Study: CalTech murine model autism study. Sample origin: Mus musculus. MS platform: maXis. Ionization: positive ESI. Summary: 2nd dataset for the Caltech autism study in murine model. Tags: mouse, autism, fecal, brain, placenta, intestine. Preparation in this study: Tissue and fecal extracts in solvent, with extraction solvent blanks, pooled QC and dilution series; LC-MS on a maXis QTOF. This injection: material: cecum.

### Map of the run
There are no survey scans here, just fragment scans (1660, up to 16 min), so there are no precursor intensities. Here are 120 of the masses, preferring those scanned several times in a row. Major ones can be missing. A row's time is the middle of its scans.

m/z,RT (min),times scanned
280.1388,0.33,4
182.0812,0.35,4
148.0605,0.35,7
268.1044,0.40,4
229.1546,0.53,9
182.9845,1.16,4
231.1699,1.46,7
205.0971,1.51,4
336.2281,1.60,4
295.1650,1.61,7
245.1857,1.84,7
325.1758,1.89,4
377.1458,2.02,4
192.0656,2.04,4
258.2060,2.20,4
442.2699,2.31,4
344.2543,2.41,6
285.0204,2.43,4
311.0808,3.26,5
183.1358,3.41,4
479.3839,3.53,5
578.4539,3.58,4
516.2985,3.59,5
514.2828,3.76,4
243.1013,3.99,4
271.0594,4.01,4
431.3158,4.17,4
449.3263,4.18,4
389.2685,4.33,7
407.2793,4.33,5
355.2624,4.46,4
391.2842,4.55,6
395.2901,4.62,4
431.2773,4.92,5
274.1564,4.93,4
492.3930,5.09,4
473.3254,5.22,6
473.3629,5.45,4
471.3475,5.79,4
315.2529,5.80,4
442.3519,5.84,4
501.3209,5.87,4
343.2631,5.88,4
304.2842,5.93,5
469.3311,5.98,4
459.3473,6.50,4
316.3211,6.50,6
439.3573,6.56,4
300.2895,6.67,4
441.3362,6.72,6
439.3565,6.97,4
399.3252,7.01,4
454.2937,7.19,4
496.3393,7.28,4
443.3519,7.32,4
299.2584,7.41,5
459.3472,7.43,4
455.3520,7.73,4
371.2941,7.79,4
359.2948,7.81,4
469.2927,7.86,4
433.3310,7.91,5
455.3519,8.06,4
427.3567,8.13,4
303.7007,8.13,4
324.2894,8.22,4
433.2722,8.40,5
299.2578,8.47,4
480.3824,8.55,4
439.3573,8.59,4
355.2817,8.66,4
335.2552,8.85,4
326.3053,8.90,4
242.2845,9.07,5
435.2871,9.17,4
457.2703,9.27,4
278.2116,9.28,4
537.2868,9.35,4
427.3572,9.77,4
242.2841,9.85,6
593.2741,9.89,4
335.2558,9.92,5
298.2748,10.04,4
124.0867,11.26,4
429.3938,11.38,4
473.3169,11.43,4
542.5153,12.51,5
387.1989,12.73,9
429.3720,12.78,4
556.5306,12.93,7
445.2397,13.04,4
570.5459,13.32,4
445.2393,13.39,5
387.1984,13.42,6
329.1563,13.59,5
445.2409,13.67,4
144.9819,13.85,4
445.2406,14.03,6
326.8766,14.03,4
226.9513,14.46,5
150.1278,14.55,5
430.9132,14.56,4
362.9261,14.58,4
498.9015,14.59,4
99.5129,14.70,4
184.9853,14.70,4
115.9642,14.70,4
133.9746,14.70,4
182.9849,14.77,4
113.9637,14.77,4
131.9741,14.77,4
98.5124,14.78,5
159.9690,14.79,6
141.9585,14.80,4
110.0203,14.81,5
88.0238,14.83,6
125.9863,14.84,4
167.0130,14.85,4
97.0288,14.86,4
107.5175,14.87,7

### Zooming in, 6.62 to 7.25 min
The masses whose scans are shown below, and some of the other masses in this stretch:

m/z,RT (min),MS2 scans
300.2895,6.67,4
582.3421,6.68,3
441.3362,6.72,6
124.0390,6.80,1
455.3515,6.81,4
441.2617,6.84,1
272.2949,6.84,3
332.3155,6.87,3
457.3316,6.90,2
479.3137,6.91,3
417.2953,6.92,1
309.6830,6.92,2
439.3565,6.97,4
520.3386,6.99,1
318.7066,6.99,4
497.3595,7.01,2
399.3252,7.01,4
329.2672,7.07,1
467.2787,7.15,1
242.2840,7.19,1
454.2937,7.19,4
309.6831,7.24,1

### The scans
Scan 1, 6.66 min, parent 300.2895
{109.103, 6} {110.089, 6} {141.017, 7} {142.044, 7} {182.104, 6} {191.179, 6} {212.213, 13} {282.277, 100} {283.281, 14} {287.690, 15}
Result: Ion formula C18H38NO2+; adduct and structure open.
Fragment ions:
282.277: C18H36NO+

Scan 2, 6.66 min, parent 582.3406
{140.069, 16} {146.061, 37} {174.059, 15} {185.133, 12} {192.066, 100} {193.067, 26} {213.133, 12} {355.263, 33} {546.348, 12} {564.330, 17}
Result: C34H48NO7+; most likely C34H47NO7 as [M+H]+. No structure assigned. Class: Steroids and steroid derivatives. This scan alone may not settle the call.
Fragment ions:
146.061: C9H8NO+
185.133: C14H17+
192.066: C10H10NO3+
355.263: C24H35O2+
564.330: C34H46NO6+
Possible structures for C34H47NO7 [M+H]+ (probability):
CC(CCC(=O)O)C1CCC2C3C(O)CC4CC(OC(=O)CC5C(=O)Nc6ccccc65)CCC4(C)C3CC(O)C12C (in silico) 0.15
other 0.85

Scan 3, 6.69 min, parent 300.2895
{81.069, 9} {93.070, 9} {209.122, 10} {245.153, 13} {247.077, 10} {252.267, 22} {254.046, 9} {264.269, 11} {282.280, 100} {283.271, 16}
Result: Ion formula C18H38NO2+; adduct and structure open.
Fragment ions:
81.069: C6H9+
93.070: C7H9+
252.267: C17H34N+
264.269: C18H34N+
282.280: C18H36NO+

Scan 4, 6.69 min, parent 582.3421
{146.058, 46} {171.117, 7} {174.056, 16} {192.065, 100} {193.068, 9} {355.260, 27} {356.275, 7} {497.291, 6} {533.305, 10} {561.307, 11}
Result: C34H48NO7+; most likely C34H47NO7 as [M+H]+. No structure assigned. This scan alone may not settle the call.
Fragment ions:
171.117: C13H15+
192.065: C10H10NO3+
355.260: C24H35O2+
Possible structures for C34H47NO7 [M+H]+ (probability):
CC(CCC(=O)O)C1CCC2C3C(O)CC4CC(OC(=O)CC5C(=O)Nc6ccccc65)CCC4(C)C3CC(O)C12C (in silico) 0.18
other 0.82

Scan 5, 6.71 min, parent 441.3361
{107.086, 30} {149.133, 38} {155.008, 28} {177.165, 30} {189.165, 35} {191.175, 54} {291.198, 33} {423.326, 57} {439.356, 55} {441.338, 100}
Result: Ion formula C29H45O3+; adduct and structure open.

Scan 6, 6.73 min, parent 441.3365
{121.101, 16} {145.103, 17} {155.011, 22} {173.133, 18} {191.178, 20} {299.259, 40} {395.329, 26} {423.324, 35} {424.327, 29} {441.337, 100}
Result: Ion formula C29H45O3+; adduct and structure open.

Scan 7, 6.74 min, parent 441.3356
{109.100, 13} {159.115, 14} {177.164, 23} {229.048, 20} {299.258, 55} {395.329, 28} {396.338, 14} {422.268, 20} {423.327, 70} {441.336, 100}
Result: Ion formula C29H45O3+; adduct and structure open.
Fragment ions:
109.100: C8H13+
177.164: C13H21+
299.258: C18H35O3+
395.329: C28H43O+
423.327: C29H43O2+
441.336: precursor

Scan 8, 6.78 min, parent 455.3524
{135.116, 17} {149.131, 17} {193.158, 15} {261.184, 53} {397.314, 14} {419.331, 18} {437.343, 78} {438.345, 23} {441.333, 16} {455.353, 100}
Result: Ion formula C30H47O3+; adduct and structure open. Class: Prenol lipids.
Fragment ions:
135.116: C10H15+
149.131: C11H17+
193.158: C13H21O+
261.184: C17H25O2+
419.331: C30H43O+
437.343: C30H45O2+
441.333: C29H45O3+
455.353: precursor

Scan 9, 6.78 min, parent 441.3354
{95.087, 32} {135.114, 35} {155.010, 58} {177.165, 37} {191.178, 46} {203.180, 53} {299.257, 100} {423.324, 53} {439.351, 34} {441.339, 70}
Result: Best ion formula, uncertain: C29H45O3+.

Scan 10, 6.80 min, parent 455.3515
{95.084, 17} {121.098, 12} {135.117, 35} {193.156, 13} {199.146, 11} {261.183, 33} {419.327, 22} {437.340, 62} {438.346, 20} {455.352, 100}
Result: C30H47O3+; most likely C30H46O3 as [M+H]+. No structure assigned. Class: Prenol lipids.
Fragment ions:
95.084: C7H11+
135.117: C10H15+
199.146: C15H19+
261.183: C17H25O2+
419.327: C30H43O+
437.340: C30H45O2+
455.352: precursor

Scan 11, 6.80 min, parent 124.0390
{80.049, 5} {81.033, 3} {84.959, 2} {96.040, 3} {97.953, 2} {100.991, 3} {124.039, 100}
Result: Tentatively nicotinic acid, O=C(O)c1cccnc1 (C6H5NO2, [M+H]+).

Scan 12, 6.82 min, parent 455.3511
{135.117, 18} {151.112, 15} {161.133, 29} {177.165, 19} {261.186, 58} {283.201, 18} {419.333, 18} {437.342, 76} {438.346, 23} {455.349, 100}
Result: Ion formula C30H47O3+; adduct and structure open.
Fragment ions:
135.117: C10H15+
151.112: C10H15O+
161.133: C12H17+
261.186: C17H25O2+
419.333: C30H43O+
437.342: C30H45O2+
455.349: precursor

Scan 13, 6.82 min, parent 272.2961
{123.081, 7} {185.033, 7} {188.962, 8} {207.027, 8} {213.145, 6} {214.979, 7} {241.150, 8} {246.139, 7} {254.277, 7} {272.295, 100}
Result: Best ion formula, uncertain: C17H38NO+. This scan alone may not settle the call.

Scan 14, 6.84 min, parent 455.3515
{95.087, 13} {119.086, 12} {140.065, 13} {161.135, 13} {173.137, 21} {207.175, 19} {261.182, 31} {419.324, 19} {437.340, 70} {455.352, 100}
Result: Ion formula C30H47O3+; adduct and structure open.

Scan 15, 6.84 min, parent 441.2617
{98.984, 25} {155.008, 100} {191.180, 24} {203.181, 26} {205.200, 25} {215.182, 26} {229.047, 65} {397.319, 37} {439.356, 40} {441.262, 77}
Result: Ion formula C20H42O8P+; adduct and structure open. This scan alone may not settle the call. Much of the strong signal is not assigned to this ion.

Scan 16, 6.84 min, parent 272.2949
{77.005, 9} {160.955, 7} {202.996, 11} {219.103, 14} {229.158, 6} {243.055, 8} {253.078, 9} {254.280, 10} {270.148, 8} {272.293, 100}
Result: Best ion formula, uncertain: C17H38NO+. This scan alone may not settle the call.

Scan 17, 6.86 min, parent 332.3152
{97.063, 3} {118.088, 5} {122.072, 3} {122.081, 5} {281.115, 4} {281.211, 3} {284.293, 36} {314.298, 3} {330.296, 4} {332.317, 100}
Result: Best ion formula, uncertain: C19H42NO3+.
Fragment ions:
97.063: C6H9O+
122.081: C4H12NO3+
284.293: C18H38NO+
332.317: precursor

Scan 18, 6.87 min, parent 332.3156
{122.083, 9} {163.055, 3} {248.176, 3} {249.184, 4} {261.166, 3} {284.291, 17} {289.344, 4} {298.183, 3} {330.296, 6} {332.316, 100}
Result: Best ion formula, uncertain: C19H42NO3+.

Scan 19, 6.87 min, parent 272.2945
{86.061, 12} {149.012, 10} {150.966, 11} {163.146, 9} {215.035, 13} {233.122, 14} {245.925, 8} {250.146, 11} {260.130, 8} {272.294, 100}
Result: Best ion formula, uncertain: C17H38NO+. This scan alone may not settle the call.

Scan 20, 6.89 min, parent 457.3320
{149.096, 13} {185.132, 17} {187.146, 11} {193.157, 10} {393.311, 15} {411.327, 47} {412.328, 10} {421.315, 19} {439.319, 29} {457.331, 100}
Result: C29H45O4+; most likely C29H44O4 as [M+H]+. No structure assigned.
Fragment ions:
149.096: C10H13O+
185.132: C14H17+
193.157: C13H21O+
411.327: C28H43O2+
439.319: C29H43O3+
457.331: precursor

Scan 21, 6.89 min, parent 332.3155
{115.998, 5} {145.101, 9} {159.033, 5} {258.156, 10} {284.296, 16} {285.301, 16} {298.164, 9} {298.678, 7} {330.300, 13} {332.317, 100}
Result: Best ion formula, uncertain: C19H42NO3+.

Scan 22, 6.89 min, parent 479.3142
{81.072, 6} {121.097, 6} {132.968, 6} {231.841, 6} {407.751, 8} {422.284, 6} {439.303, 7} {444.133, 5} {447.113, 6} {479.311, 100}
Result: Appears at about the same time as scan 20, and the two masses fit one molecule, C29H44O4, as [M+H]+ there and [M+Na]+ here. That would make the ion C29H44NaO4+.

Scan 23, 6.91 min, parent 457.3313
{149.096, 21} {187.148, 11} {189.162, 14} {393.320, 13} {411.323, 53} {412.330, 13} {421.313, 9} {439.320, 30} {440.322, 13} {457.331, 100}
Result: Ion formula C29H45O4+; adduct and structure open.
Fragment ions:
149.096: C10H13O+
187.148: C14H19+
189.162: C14H21+
411.323: C28H43O2+
421.313: C29H41O2+
439.320: C29H43O3+
457.331: precursor

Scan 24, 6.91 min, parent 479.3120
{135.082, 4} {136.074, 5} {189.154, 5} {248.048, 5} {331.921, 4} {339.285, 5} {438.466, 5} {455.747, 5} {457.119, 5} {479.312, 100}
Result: Elutes with scan 20, and the two masses fit one molecule, C29H44O4, as [M+H]+ there and [M+Na]+ here. That would make the ion C29H44NaO4+.

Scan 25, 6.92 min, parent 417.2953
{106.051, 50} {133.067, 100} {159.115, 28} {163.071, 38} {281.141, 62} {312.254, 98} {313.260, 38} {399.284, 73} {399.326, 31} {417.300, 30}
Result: Ion formula C21H41N2O6+; adduct and structure open. This scan alone may not settle the call. Much of the strong signal is not assigned to this ion.

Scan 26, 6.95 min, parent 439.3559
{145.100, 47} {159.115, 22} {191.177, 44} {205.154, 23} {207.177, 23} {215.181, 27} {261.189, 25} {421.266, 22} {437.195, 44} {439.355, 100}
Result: Best ion formula, uncertain: C30H47O2+. Much of the strong signal is not assigned to this ion.

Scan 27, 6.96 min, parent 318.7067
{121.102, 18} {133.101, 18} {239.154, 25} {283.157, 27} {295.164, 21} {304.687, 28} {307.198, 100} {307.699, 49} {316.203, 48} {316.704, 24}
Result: Formula: undetermined. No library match.

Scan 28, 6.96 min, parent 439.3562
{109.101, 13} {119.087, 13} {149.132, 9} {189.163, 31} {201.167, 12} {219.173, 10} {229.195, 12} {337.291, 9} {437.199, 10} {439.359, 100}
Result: Ion formula C30H47O2+; adduct and structure open.

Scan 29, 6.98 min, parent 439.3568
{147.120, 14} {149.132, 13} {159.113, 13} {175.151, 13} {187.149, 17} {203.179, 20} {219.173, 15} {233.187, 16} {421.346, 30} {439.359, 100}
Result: Ion formula C30H47O2+; adduct and structure open.

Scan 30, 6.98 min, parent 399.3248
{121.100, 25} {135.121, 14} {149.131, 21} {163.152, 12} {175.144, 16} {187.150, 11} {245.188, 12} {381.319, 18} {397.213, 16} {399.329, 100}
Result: Ion formula C27H43O2+; adduct and structure open.

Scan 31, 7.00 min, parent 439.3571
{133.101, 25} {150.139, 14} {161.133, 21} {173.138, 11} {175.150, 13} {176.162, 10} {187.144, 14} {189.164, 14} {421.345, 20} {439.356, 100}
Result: Ion formula C30H47O2+; adduct and structure open.

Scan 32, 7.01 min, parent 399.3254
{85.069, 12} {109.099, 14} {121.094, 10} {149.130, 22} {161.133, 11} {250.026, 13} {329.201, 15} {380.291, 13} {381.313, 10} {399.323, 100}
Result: Best ion formula, uncertain: C27H43O2+.

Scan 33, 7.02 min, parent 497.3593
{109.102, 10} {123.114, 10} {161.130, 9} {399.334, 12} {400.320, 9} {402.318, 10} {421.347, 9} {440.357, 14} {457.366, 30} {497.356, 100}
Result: Best ion formula, uncertain: C30H50NaO4+.

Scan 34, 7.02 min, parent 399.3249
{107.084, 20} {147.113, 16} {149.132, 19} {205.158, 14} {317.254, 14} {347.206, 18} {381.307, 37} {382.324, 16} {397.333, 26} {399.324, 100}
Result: Best ion formula, uncertain: C27H43O2+. Much of the strong signal is not assigned to this ion.

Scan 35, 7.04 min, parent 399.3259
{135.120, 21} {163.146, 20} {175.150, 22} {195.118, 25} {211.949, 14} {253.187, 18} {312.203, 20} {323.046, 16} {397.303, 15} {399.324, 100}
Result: Best ion formula, uncertain: C27H43O2+. Much of the strong signal is not assigned to this ion.

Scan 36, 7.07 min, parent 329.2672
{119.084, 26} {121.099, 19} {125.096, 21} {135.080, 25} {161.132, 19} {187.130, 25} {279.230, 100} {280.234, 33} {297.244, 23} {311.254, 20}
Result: Best ion formula, uncertain: C19H37O4+.

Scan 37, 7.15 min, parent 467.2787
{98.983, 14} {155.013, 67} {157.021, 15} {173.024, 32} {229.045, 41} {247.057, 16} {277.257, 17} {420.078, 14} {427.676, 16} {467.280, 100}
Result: Candidate ion formulas, none certain: C22H44O8P+ 0.15. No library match.

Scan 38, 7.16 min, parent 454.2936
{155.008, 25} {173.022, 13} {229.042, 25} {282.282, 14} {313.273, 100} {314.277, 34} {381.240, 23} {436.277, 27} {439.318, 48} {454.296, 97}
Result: LPE 16:0, C21H44NO7P, [M+H]+; lysophosphatidylethanolamine by its class-specific fragments.
Fragment ions:
313.273: C19H37O3+
381.240: C18H38O6P+
454.296: precursor

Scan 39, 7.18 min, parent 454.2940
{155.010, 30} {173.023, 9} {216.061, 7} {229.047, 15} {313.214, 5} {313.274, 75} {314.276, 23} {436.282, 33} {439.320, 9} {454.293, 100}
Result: LPE 16:0, C21H44NO7P, [M+H]+; lysophosphatidylethanolamine by its class-specific fragments. The spectrum gives chain length, not branching or attachment site.
Fragment ions:
155.010: C3H8O5P+
216.061: C5H15NO6P+
313.214: C14H34O5P+
313.274: C19H37O3+
436.282: C21H43NO6P+
454.293: precursor

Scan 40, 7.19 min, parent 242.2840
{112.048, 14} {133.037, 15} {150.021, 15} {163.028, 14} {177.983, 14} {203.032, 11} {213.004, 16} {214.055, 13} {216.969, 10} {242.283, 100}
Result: Best ion formula, uncertain: C16H36N+. Much of the strong signal is not assigned to this ion.

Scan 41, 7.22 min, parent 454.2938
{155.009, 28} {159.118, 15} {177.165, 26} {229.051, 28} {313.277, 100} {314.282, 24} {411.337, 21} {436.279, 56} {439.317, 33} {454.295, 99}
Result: Best ion formula, uncertain: C21H45NO7P+.

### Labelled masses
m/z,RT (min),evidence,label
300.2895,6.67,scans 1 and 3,C18H38NO2+
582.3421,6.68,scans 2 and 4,probably C34H47NO7 [M+H]+
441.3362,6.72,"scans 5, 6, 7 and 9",probably C29H45O3+
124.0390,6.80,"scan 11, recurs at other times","tentatively nicotinic acid, C6H5NO2 [M+H]+ (perhaps background, or a peak's tail)"
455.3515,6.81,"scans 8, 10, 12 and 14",probably C30H46O3 [M+H]+
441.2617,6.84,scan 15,probably C20H42O8P+ (the spectrum may be mixed)
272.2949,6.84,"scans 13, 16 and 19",tentatively C17H38NO+
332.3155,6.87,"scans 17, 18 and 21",tentatively C19H42NO3+
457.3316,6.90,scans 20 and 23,probably C29H44O4 [M+H]+
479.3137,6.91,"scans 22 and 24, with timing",probably [M+Na]+ of the molecule that gives 457.3316 (C29H44O4)
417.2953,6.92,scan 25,probably C21H41N2O6+ (the spectrum may be mixed)
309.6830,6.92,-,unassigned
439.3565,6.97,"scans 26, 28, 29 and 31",tentatively C30H47O2+ (the spectrum may be mixed)
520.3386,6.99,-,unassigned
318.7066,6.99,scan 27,unassigned
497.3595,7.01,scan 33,tentatively C30H50NaO4+
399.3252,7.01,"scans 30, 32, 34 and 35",probably C27H43O2+
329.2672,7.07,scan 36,tentatively C19H37O4+
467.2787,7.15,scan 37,unassigned
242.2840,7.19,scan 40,tentatively C16H36N+ (the spectrum may be mixed)
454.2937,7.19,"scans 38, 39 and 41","LPE 16:0, C21H44NO7P [M+H]+"
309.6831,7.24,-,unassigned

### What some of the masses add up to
- At 6.90 min, 2 masses probably come from one molecule, C29H44O4: 457.3316 [M+H]+ and 479.3137 [M+Na]+.